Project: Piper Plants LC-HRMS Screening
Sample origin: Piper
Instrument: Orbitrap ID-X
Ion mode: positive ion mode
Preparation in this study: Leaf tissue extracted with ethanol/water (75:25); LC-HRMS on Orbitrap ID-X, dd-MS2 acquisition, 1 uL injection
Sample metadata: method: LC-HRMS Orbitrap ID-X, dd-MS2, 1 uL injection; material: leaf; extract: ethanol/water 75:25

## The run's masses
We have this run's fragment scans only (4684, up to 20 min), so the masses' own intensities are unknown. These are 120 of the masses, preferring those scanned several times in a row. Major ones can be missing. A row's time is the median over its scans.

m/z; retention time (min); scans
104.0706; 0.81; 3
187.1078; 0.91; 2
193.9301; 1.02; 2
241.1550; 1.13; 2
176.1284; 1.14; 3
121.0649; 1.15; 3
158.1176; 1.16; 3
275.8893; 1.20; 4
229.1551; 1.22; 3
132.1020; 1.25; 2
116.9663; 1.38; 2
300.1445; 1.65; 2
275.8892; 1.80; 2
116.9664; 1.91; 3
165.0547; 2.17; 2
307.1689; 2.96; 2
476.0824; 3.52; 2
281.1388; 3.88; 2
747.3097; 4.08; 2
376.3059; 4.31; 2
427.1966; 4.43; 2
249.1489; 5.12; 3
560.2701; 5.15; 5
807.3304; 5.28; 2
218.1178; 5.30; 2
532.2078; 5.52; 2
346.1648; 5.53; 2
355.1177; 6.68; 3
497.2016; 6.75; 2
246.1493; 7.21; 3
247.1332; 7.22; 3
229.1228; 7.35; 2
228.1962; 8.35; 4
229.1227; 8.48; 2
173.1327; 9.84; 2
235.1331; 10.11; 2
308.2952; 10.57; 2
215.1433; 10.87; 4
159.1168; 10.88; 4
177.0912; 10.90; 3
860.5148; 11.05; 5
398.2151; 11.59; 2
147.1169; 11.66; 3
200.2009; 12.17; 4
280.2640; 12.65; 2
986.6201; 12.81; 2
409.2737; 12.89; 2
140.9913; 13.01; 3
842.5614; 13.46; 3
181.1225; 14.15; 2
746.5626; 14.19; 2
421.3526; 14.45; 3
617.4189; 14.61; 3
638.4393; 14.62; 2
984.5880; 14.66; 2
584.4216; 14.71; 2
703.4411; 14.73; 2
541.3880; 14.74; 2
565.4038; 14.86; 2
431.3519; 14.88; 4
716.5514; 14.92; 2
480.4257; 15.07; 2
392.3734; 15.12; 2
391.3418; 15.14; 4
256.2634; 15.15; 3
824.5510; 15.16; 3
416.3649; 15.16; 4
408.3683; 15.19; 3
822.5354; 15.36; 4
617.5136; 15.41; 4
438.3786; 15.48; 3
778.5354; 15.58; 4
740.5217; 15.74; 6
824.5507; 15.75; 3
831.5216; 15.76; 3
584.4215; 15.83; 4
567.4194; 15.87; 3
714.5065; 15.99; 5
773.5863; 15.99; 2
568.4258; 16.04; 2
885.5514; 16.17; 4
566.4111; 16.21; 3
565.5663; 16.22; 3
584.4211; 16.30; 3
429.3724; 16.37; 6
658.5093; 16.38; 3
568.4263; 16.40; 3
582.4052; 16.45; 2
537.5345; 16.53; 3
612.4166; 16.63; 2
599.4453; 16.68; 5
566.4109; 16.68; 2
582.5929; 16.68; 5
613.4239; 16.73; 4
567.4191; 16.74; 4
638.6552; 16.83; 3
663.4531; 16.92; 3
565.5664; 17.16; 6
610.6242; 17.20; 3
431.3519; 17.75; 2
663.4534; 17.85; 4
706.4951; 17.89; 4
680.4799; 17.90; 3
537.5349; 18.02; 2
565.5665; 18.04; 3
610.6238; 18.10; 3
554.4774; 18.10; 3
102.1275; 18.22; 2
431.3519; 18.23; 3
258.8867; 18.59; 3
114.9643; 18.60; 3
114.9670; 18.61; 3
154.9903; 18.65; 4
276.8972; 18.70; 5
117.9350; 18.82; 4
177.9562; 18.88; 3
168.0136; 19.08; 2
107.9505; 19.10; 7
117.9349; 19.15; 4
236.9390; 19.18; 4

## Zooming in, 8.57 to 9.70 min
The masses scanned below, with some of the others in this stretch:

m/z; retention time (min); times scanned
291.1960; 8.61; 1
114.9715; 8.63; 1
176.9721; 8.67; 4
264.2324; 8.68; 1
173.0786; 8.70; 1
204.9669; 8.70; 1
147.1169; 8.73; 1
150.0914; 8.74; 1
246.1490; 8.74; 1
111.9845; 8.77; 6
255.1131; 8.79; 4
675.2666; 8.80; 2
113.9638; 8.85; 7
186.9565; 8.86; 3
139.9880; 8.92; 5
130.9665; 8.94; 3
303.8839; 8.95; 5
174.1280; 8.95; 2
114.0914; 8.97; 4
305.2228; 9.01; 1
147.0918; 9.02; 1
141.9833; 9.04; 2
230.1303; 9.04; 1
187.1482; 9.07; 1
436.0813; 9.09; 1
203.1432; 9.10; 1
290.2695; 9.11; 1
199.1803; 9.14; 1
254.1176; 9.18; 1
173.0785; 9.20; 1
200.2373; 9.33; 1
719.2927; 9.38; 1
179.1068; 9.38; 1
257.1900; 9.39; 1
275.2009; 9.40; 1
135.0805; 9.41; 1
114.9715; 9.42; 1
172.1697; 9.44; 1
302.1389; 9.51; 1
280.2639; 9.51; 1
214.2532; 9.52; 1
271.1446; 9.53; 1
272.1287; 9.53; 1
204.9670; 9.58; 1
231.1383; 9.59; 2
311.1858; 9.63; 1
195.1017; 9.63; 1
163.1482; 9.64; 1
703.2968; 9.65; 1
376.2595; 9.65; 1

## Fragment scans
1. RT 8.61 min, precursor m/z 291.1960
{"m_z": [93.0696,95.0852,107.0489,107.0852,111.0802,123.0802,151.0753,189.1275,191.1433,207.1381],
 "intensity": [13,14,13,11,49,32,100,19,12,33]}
The ion is C18H27O3+.
Annotated peaks:
  93.0696 C7H9+ (C11H18O3 lost)
  95.0852 C7H11+ (C11H16O3 lost)
  107.0489 C7H7O+ (C11H20O2 lost)
  107.0852 C8H11+ (C10H16O3 lost)
  111.0802 C7H11O+ (C11H16O2 lost)
  123.0802 C8H11O+ (C10H16O2 lost)
  151.0753 C9H11O2+ (C9H16O lost)
  189.1275 C13H17O+ (C5H10O2 lost)
  191.1433 C13H19O+ (C5H8O2 lost)
  207.1381 C13H19O2+ (C5H8O lost)

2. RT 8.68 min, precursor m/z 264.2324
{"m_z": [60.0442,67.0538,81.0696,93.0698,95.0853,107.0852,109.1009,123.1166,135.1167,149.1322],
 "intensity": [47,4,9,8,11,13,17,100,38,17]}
The ion is C17H30NO+.
Annotated peaks:
  60.0442 C2H6NO+
  67.0538 C5H7+ (C12H23NO lost)
  81.0696 C6H9+ (C11H21NO lost)
  93.0698 C7H9+ (C10H21NO lost)
  95.0853 C7H11+ (C10H19NO lost)
  107.0852 C8H11+ (C9H19NO lost)
  109.1009 C8H13+ (C9H17NO lost)
  123.1166 C9H15+ (C8H15NO lost)
  135.1167 C10H15+ (C7H15NO lost)
  149.1322 C11H17+ (C6H13NO lost)

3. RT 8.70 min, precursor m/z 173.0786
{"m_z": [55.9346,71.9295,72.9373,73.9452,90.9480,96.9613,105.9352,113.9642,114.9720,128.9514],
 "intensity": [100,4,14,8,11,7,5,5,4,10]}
Reads as inorganic or metal-containing ion.

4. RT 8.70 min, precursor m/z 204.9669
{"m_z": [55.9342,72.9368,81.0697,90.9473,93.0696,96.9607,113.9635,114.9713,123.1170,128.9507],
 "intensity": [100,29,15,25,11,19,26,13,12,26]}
Reads as inorganic or metal-containing ion.

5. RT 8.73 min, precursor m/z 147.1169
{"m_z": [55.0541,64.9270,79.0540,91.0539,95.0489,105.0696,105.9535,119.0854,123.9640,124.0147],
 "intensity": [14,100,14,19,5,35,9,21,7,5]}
The ion is C11H15+.
Annotated peaks:
  55.0541 C4H7+ (C7H8 lost)
  79.0540 C6H7+ (C5H8 lost)
  91.0539 C7H7+ (C4H8 lost)
  105.0696 C8H9+ (C3H6 lost)
  119.0854 C9H11+ (C2H4 lost)

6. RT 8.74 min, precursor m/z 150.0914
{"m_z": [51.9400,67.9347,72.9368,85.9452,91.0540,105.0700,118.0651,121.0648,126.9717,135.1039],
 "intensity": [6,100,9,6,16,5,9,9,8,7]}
The ion is C9H12NO+. Much of the strong signal is not assigned to this ion.

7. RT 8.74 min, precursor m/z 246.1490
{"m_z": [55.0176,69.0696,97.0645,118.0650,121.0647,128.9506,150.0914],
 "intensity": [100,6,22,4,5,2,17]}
The ion is C15H20NO2+. Likely class: Phenol ethers.
Annotated peaks:
  55.0176 C3H3O+ (C12H17NO lost)
  69.0696 C5H9+ (C10H11NO2 lost)
  97.0645 C6H9O+ (C9H11NO lost)
  121.0647 C8H9O+ (C7H11NO lost)
  150.0914 C9H12NO+ (C6H8O lost)

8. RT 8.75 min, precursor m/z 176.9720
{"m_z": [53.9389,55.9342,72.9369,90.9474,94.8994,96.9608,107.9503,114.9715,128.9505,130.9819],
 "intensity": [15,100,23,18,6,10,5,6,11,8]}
Reads as inorganic or metal-containing ion.

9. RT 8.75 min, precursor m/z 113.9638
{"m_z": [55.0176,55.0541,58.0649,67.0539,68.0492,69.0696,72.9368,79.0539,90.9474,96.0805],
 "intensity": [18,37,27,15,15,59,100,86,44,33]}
No formula scored well. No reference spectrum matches.

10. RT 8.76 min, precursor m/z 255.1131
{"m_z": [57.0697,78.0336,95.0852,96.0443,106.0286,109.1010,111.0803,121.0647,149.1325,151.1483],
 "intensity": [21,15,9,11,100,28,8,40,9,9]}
Likely formula C15H14N2O2 ([M+H]+, ion C15H15N2O2+).
Candidates for C15H14N2O2 [M+H]+, with the chance of each:
  N-[(Z)-2-(4-methoxyphenyl)ethenyl]pyridine-3-carboxamide, COc1ccc(C=CNC(=O)c2cccnc2)cc1 0.07
  N-[2-(4-methylphenyl)-2-oxoethyl]pyridine-3-carboxamide, Cc1ccc(C(=O)CNC(=O)c2cccnc2)cc1 0.03
  none of these 0.90
Annotated peaks:
  57.0697 C4H9+ (C11H6N2O2 lost)
  78.0336 C5H4N+ (C10H11NO2 lost)
  95.0852 C7H11+ (C8H4N2O2 lost)
  96.0443 C5H6NO+ (C10H9NO lost)
  106.0286 C6H4NO+ (C9H11NO lost)
  111.0803 C7H11O+ (C8H4N2O lost)
  121.0647 C8H9O+ (C7H6N2O lost)

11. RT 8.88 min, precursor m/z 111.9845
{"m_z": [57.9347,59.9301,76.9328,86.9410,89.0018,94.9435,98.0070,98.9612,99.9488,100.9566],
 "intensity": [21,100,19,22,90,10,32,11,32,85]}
Reads as inorganic or metal-containing ion.

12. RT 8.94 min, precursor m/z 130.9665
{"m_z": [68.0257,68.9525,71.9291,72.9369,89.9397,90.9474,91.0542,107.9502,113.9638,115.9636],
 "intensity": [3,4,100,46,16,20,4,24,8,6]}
Reads as inorganic or metal-containing ion.

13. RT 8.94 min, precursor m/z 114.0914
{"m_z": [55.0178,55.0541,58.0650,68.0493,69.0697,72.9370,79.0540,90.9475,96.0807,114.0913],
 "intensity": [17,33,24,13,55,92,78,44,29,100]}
Likely formula C6H11NO ([M+H]+, ion C6H12NO+).
Candidates, with the chance of each:
  Caprolactam, OC1=NCCCCC1 as [M+H]+ 0.12
  Aminocaproic acid, NCCCCCC(=O)O as [M+H-H2O]+ 0.04
  Leucine, CC(C)CC(N)C(=O)O as [M+H-H2O]+ 0.04
  3-iminohexan-2-one, CCCC(=N)C(C)=O as [M+H]+ 0.03
  none of these 0.77
Annotated peaks:
  55.0178 C3H3O+ (C3H9N lost)
  55.0541 C4H7+ (C2H5NO lost)
  58.0650 C3H8N+ (C3H4O lost)
  68.0493 C4H6N+ (C2H6O lost)
  69.0697 C5H9+ (CH3NO lost)
  79.0540 C6H7+ (H2O + NH3 lost)
  96.0807 C6H10N+ (H2O lost)
  114.0913 precursor

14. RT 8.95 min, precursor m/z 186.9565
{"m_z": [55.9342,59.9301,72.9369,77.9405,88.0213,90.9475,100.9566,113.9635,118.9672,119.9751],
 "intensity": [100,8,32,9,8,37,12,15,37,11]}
Reads as inorganic or metal-containing ion.

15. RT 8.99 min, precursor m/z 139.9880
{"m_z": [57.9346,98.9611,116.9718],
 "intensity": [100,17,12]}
Reads as inorganic or metal-containing ion.

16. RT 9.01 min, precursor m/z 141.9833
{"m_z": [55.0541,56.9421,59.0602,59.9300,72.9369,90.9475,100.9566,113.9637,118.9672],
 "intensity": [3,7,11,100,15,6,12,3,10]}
Reads as inorganic or metal-containing ion.

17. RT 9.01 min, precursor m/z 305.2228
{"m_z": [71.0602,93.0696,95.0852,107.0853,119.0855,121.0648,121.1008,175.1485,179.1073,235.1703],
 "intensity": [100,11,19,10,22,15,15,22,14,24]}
Fragments with one fitting formula: 121.1008 C9H13+, 121.0648 C8H9O+, 119.0855 C9H11+, 107.0853 C8H11+, 95.0852 C7H11+, 93.0696 C7H9+, 71.0602 C3H7N2+. Tentative formulas, best first: C18H29N2O2+ 0.27. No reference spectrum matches.

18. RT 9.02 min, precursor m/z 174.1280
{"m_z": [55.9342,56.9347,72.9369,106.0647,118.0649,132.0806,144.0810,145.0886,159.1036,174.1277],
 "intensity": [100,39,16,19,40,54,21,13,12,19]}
Likely formula C12H15N ([M+H]+, ion C12H16N+).
Candidates for C12H15N [M+H]+, with the chance of each:
  2,2,4-Trimethyl-1,2-dihydroquinoline, CC1=CC(C)(C)Nc2ccccc21 0.45
  2,2,3-trimethyl-1H-quinoline, CC1=Cc2ccccc2NC1(C)C 0.06
  none of these 0.49
Annotated peaks:
  106.0647 C7H8N+ (C5H8 lost)
  118.0649 C8H8N+ (C4H8 lost)
  132.0806 C9H10N+ (C3H6 lost)
  144.0810 C10H10N+ (C2H6 lost)
  145.0886 C10H11N+•
  159.1036 C11H13N+•
  174.1277 precursor

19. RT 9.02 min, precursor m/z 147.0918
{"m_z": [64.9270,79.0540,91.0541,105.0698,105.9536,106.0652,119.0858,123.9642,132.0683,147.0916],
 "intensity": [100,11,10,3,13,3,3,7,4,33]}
Best ion formula, uncertain: C9H11N2+. This spectrum alone may not be enough to confirm it. Much of the strong signal is not assigned to this ion.

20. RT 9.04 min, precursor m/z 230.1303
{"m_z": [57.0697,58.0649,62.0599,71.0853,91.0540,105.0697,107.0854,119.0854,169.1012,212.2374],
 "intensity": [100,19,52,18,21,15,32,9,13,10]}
Fragments with one fitting formula: 169.1012 C13H13+, 119.0854 C9H11+, 107.0854 C8H11+, 105.0697 C8H9+, 91.0540 C7H7+, 71.0853 C5H11+, 62.0599 C2H8NO+, 58.0649 C3H8N+, 57.0697 C4H9+. Commonly read as 91.0540 (benzyl or tropylium), though other structures fit. No formula scored well. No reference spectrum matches.

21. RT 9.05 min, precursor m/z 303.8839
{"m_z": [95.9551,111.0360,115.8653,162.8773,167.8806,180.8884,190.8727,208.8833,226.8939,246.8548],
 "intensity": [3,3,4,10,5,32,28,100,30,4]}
Reads as inorganic or metal-containing ion.

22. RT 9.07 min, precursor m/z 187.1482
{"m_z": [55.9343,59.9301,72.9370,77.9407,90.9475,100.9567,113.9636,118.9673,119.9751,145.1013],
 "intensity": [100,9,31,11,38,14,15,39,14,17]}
Best ion formula, uncertain: C14H19+. This spectrum alone may not be enough to confirm it. Much of the strong signal is not assigned to this ion.

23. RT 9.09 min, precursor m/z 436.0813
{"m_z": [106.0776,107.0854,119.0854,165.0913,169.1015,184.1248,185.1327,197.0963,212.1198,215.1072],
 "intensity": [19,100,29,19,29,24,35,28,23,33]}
Tentative formulas, best first: C18H18N3O8S+ 0.83. If right, neutral C18H17N3O8S, [M+H]+. If C18H18N3O8S+: assigned product ions: 215.1072 C14H15O2+, 197.0963 C14H13O+, 169.1015 C13H13+, 165.0913 C10H13O2+, 119.0854 C9H11+, 107.0854 C8H11+. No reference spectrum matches.

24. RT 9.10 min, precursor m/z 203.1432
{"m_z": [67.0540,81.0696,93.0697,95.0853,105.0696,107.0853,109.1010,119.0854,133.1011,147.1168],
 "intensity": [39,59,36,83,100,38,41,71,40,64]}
The ion is C14H19O+.
Annotated peaks:
  67.0540 C5H7+ (C9H12O lost)
  81.0696 C6H9+ (C8H10O lost)
  93.0697 C7H9+ (C7H10O lost)
  95.0853 C7H11+ (C7H8O lost)
  105.0696 C8H9+ (C6H10O lost)
  107.0853 C8H11+ (C6H8O lost)
  109.1010 C8H13+ (C6H6O lost)
  119.0854 C9H11+ (C5H8O lost)
  133.1011 C10H13+ (C4H6O lost)
  147.1168 C11H15+ (C3H4O lost)

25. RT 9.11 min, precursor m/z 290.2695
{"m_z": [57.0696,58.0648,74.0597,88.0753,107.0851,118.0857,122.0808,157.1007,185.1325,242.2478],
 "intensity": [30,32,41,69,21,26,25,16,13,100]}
The ion is C16H36NO3+. Likely class: Organonitrogen compounds.
Candidates for C16H35NO3 [M+H]+, with the chance of each:
  N,N-bis(2-hydroxyethyl)dodecan-1-amine oxide, CCCCCCCCCCCC[N+]([O-])(CCO)CCO 0.52
  none of these 0.48
Annotated peaks:
  57.0696 C4H9+
  58.0648 C3H8N+
  74.0597 C3H8NO+
  88.0753 C4H10NO+
  107.0851 C8H11+
  118.0857 C5H12NO2+ (C11H24O lost)
  122.0808 C4H12NO3+ (C12H24 lost)
  242.2478 C15H32NO+ (CH4O2 lost)

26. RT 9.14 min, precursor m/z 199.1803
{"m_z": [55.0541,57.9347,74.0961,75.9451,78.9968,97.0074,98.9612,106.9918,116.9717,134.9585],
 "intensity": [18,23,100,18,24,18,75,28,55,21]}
Best ion formula, uncertain: C11H23N2O+. Much of the strong signal is not assigned to this ion.

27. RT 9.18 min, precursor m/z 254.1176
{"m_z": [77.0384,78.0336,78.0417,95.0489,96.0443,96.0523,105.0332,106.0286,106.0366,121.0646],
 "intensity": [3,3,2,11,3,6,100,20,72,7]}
Best ion formula, uncertain: C16H16NO2+.
Annotated peaks:
  95.0489 C6H7O+ (C10H9NO lost)
  105.0332 C7H5O+ (C9H11NO lost)
  106.0286 C6H4NO+ (C10H12O lost)
  121.0646 C8H9O+ (C8H7NO lost)

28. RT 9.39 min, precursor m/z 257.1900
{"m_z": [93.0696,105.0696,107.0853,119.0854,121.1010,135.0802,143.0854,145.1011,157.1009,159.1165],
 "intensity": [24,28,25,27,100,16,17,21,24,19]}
The ion is C18H25O+.
Annotated peaks:
  93.0696 C7H9+ (C11H16O lost)
  105.0696 C8H9+ (C10H16O lost)
  107.0853 C8H11+ (C10H14O lost)
  119.0854 C9H11+ (C9H14O lost)
  121.1010 C9H13+ (C9H12O lost)
  135.0802 C9H11O+ (C9H14 lost)
  143.0854 C11H11+ (C7H14O lost)
  145.1011 C11H13+ (C7H12O lost)
  157.1009 C12H13+ (C6H12O lost)
  159.1165 C12H15+ (C6H10O lost)

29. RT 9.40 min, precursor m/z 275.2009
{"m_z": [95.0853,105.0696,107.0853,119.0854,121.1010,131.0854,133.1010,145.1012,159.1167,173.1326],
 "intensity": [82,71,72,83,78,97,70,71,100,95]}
The ion is C18H27O2+. Likely class: Prenol lipids.
Annotated peaks:
  95.0853 C7H11+ (C11H16O2 lost)
  105.0696 C8H9+ (C10H18O2 lost)
  107.0853 C8H11+ (C10H16O2 lost)
  119.0854 C9H11+ (C9H16O2 lost)
  121.1010 C9H13+ (C9H14O2 lost)
  131.0854 C10H11+ (C8H16O2 lost)
  133.1010 C10H13+ (C8H14O2 lost)
  145.1012 C11H13+ (C7H14O2 lost)
  159.1167 C12H15+ (C6H12O2 lost)
  173.1326 C13H17+ (C5H10O2 lost)

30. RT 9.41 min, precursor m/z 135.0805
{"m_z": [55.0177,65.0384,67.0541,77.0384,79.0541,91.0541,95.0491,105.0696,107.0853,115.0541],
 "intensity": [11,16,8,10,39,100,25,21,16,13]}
The ion is C9H11O+.
Annotated peaks:
  55.0177 C3H3O+ (C6H8 lost)
  65.0384 C5H5+ (C4H6O lost)
  67.0541 C5H7+ (C4H4O lost)
  77.0384 C6H5+ (C3H6O lost)
  79.0541 C6H7+ (C3H4O lost)
  91.0541 C7H7+ (C2H4O lost)
  95.0491 C6H7O+ (C3H4 lost)
  105.0696 C8H9+ (CH2O lost)
  107.0853 C8H11+ (CO lost)

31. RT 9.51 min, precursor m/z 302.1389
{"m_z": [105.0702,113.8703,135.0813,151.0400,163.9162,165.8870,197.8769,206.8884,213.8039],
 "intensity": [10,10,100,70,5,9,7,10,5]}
Best ion formula, uncertain: C17H20NO4+.

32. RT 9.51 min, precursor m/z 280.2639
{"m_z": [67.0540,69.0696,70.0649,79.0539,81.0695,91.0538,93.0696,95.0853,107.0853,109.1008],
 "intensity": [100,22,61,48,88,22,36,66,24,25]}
The ion is C18H34NO+.
Annotated peaks:
  67.0540 C5H7+
  69.0696 C5H9+
  70.0649 C4H8N+
  79.0539 C6H7+
  81.0695 C6H9+ (C12H25NO lost)
  91.0538 C7H7+
  93.0696 C7H9+ (C11H25NO lost)
  95.0853 C7H11+ (C11H23NO lost)
  107.0853 C8H11+ (C10H23NO lost)
  109.1008 C8H13+ (C10H21NO lost)

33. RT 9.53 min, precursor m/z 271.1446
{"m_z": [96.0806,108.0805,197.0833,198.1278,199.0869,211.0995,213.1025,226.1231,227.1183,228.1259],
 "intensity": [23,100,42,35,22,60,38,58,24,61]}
Likely formula C16H18N2O2 ([M+H]+, ion C16H19N2O2+).
Annotated peaks:
  96.0806 C6H10N+ (C10H9NO2 lost)
  108.0805 C7H10N+ (C9H9NO2 lost)
  197.0833 C13H11NO+•
  198.1278 C14H16N+ (C2H3NO2 lost)
  199.0869 C12H11N2O+ (C4H8O lost)
  211.0995 C14H13NO+•
  213.1025 C13H13N2O+ (C3H6O lost)
  226.1231 C15H16NO+ (CH3NO lost)
  227.1183 C14H15N2O+ (C2H4O lost)
  228.1259 C14H16N2O+•

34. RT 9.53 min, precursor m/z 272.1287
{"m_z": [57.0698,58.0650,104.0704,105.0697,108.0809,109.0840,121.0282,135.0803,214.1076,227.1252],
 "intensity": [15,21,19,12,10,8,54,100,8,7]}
Likely formula C16H17NO3 ([M+H]+, ion C16H18NO3+).
Candidates for C16H17NO3 [M+H]+, with the chance of each:
  4-hydroxy-N-[2-(4-methoxyphenyl)ethyl]benzamide, COc1ccc(CCNC(=O)c2ccc(O)cc2)cc1 0.11
  3-(furan-2-yl)-N-[2-(4-methoxyphenyl)ethyl]prop-2-enamide, COc1ccc(CCNC(=O)C=Cc2ccco2)cc1 0.09
  COc1ccc(CCNC(=O)c2ccccc2O)cc1 0.06
  none of these 0.74
Annotated peaks:
  57.0698 C4H9+
  58.0650 C3H8N+
  104.0704 C4H10NO2+ (C12H8O lost)
  105.0697 C8H9+ (C8H9NO3 lost)
  108.0809 C7H10N+ (C9H8O3 lost)
  121.0282 C7H5O2+ (C9H13NO lost)
  135.0803 C9H11O+ (C7H7NO2 lost)

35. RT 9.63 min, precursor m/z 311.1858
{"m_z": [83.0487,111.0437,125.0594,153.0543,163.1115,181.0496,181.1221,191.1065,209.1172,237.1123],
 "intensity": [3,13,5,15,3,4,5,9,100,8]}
The ion is C17H27O5+.
Annotated peaks:
  111.0437 C6H7O2+
  125.0594 C7H9O2+ (C10H18O3 lost)
  153.0543 C8H9O3+ (C9H18O2 lost)
  181.1221 C11H17O2+ (C6H10O3 lost)
  191.1065 C12H15O2+ (C5H12O3 lost)
  209.1172 C12H17O3+ (C5H10O2 lost)
  237.1123 C13H17O4+ (C4H10O lost)

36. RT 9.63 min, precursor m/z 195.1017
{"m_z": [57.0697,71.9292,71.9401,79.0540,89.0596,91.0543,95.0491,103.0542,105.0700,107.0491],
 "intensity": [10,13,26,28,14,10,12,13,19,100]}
Likely formula C11H14O3 ([M+H]+, ion C11H15O3+).
Annotated peaks:
  57.0697 C4H9+ (C7H6O3 lost)
  79.0540 C6H7+ (C5H8O3 lost)
  91.0543 C7H7+ (C4H8O3 lost)
  95.0491 C6H7O+ (C5H8O2 lost)
  103.0542 C8H7+ (C3H8O3 lost)
  105.0700 C8H9+ (C3H6O3 lost)
  107.0491 C7H7O+ (C4H8O2 lost)

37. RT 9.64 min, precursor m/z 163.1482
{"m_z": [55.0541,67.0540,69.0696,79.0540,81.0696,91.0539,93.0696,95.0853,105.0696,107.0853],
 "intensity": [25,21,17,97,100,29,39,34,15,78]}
The ion is C12H19+.
Annotated peaks:
  55.0541 C4H7+ (C8H12 lost)
  67.0540 C5H7+ (C7H12 lost)
  69.0696 C5H9+ (C7H10 lost)
  79.0540 C6H7+ (C6H12 lost)
  81.0696 C6H9+ (C6H10 lost)
  91.0539 C7H7+ (C5H12 lost)
  93.0696 C7H9+ (C5H10 lost)
  95.0853 C7H11+ (C5H8 lost)
  105.0696 C8H9+ (C4H10 lost)
  107.0853 C8H11+ (C4H8 lost)

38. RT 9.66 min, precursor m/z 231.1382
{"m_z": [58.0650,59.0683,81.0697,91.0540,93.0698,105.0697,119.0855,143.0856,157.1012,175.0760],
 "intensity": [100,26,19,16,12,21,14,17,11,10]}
The ion is C15H19O2+. Much of the strong signal is not assigned to this ion.

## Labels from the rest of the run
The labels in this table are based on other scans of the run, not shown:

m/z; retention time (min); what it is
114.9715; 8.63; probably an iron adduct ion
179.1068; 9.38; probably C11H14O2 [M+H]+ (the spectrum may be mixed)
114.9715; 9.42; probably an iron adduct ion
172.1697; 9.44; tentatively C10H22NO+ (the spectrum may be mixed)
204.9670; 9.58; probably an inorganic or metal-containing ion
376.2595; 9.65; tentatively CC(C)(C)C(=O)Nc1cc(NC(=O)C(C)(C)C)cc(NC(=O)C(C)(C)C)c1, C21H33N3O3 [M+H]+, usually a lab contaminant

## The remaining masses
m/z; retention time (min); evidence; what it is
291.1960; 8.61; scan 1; C18H27O3+
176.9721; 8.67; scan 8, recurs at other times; probably an inorganic or metal-containing ion (perhaps background, or a peak's tail)
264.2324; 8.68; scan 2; C17H30NO+
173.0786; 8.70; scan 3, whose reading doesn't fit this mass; unassigned
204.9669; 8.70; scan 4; probably an inorganic or metal-containing ion
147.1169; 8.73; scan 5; C11H15+
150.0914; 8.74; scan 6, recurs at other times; probably C9H12NO+ (the spectrum may be mixed) (perhaps background, or a peak's tail)
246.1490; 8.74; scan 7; C15H20NO2+
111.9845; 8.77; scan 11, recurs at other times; probably an inorganic or metal-containing ion (perhaps background, or a peak's tail)
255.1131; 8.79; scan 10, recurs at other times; probably C15H14N2O2 [M+H]+ (perhaps background, or a peak's tail)
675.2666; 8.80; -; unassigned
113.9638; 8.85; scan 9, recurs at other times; unassigned (perhaps background, or a peak's tail)
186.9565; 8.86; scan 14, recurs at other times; probably an inorganic or metal-containing ion (perhaps background, or a peak's tail)
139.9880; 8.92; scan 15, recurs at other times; probably an inorganic or metal-containing ion (perhaps background, or a peak's tail)
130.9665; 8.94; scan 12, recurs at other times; probably an inorganic or metal-containing ion (perhaps background, or a peak's tail)
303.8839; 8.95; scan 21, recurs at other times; probably an inorganic or metal-containing ion (perhaps background, or a peak's tail)
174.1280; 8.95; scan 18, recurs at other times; probably C12H15N [M+H]+ (perhaps background, or a peak's tail)
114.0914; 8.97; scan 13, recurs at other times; probably C6H11NO [M+H]+ (perhaps background, or a peak's tail)
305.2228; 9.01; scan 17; unassigned
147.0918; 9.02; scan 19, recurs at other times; tentatively C9H11N2+ (the spectrum may be mixed) (perhaps background, or a peak's tail)
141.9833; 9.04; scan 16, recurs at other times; probably an inorganic or metal-containing ion (perhaps background, or a peak's tail)
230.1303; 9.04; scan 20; unassigned
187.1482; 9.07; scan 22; tentatively C14H19+ (the spectrum may be mixed)
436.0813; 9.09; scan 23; unassigned
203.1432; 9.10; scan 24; C14H19O+
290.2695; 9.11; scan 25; C16H36NO3+
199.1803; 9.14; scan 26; tentatively C11H23N2O+ (the spectrum may be mixed)
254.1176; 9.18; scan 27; tentatively C16H16NO2+
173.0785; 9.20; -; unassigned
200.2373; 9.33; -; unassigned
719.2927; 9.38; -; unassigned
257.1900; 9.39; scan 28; C18H25O+
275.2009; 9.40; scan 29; C18H27O2+
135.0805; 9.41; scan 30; C9H11O+
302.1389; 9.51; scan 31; tentatively C17H20NO4+
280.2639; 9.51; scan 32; C18H34NO+
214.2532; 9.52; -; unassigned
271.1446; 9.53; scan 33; probably C16H18N2O2 [M+H]+
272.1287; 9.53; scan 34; probably C16H17NO3 [M+H]+
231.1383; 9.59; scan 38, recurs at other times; probably C15H19O2+ (the spectrum may be mixed) (perhaps background, or a peak's tail)
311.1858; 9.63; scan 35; C17H27O5+
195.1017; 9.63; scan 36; probably C11H14O3 [M+H]+
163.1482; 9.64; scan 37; C12H19+
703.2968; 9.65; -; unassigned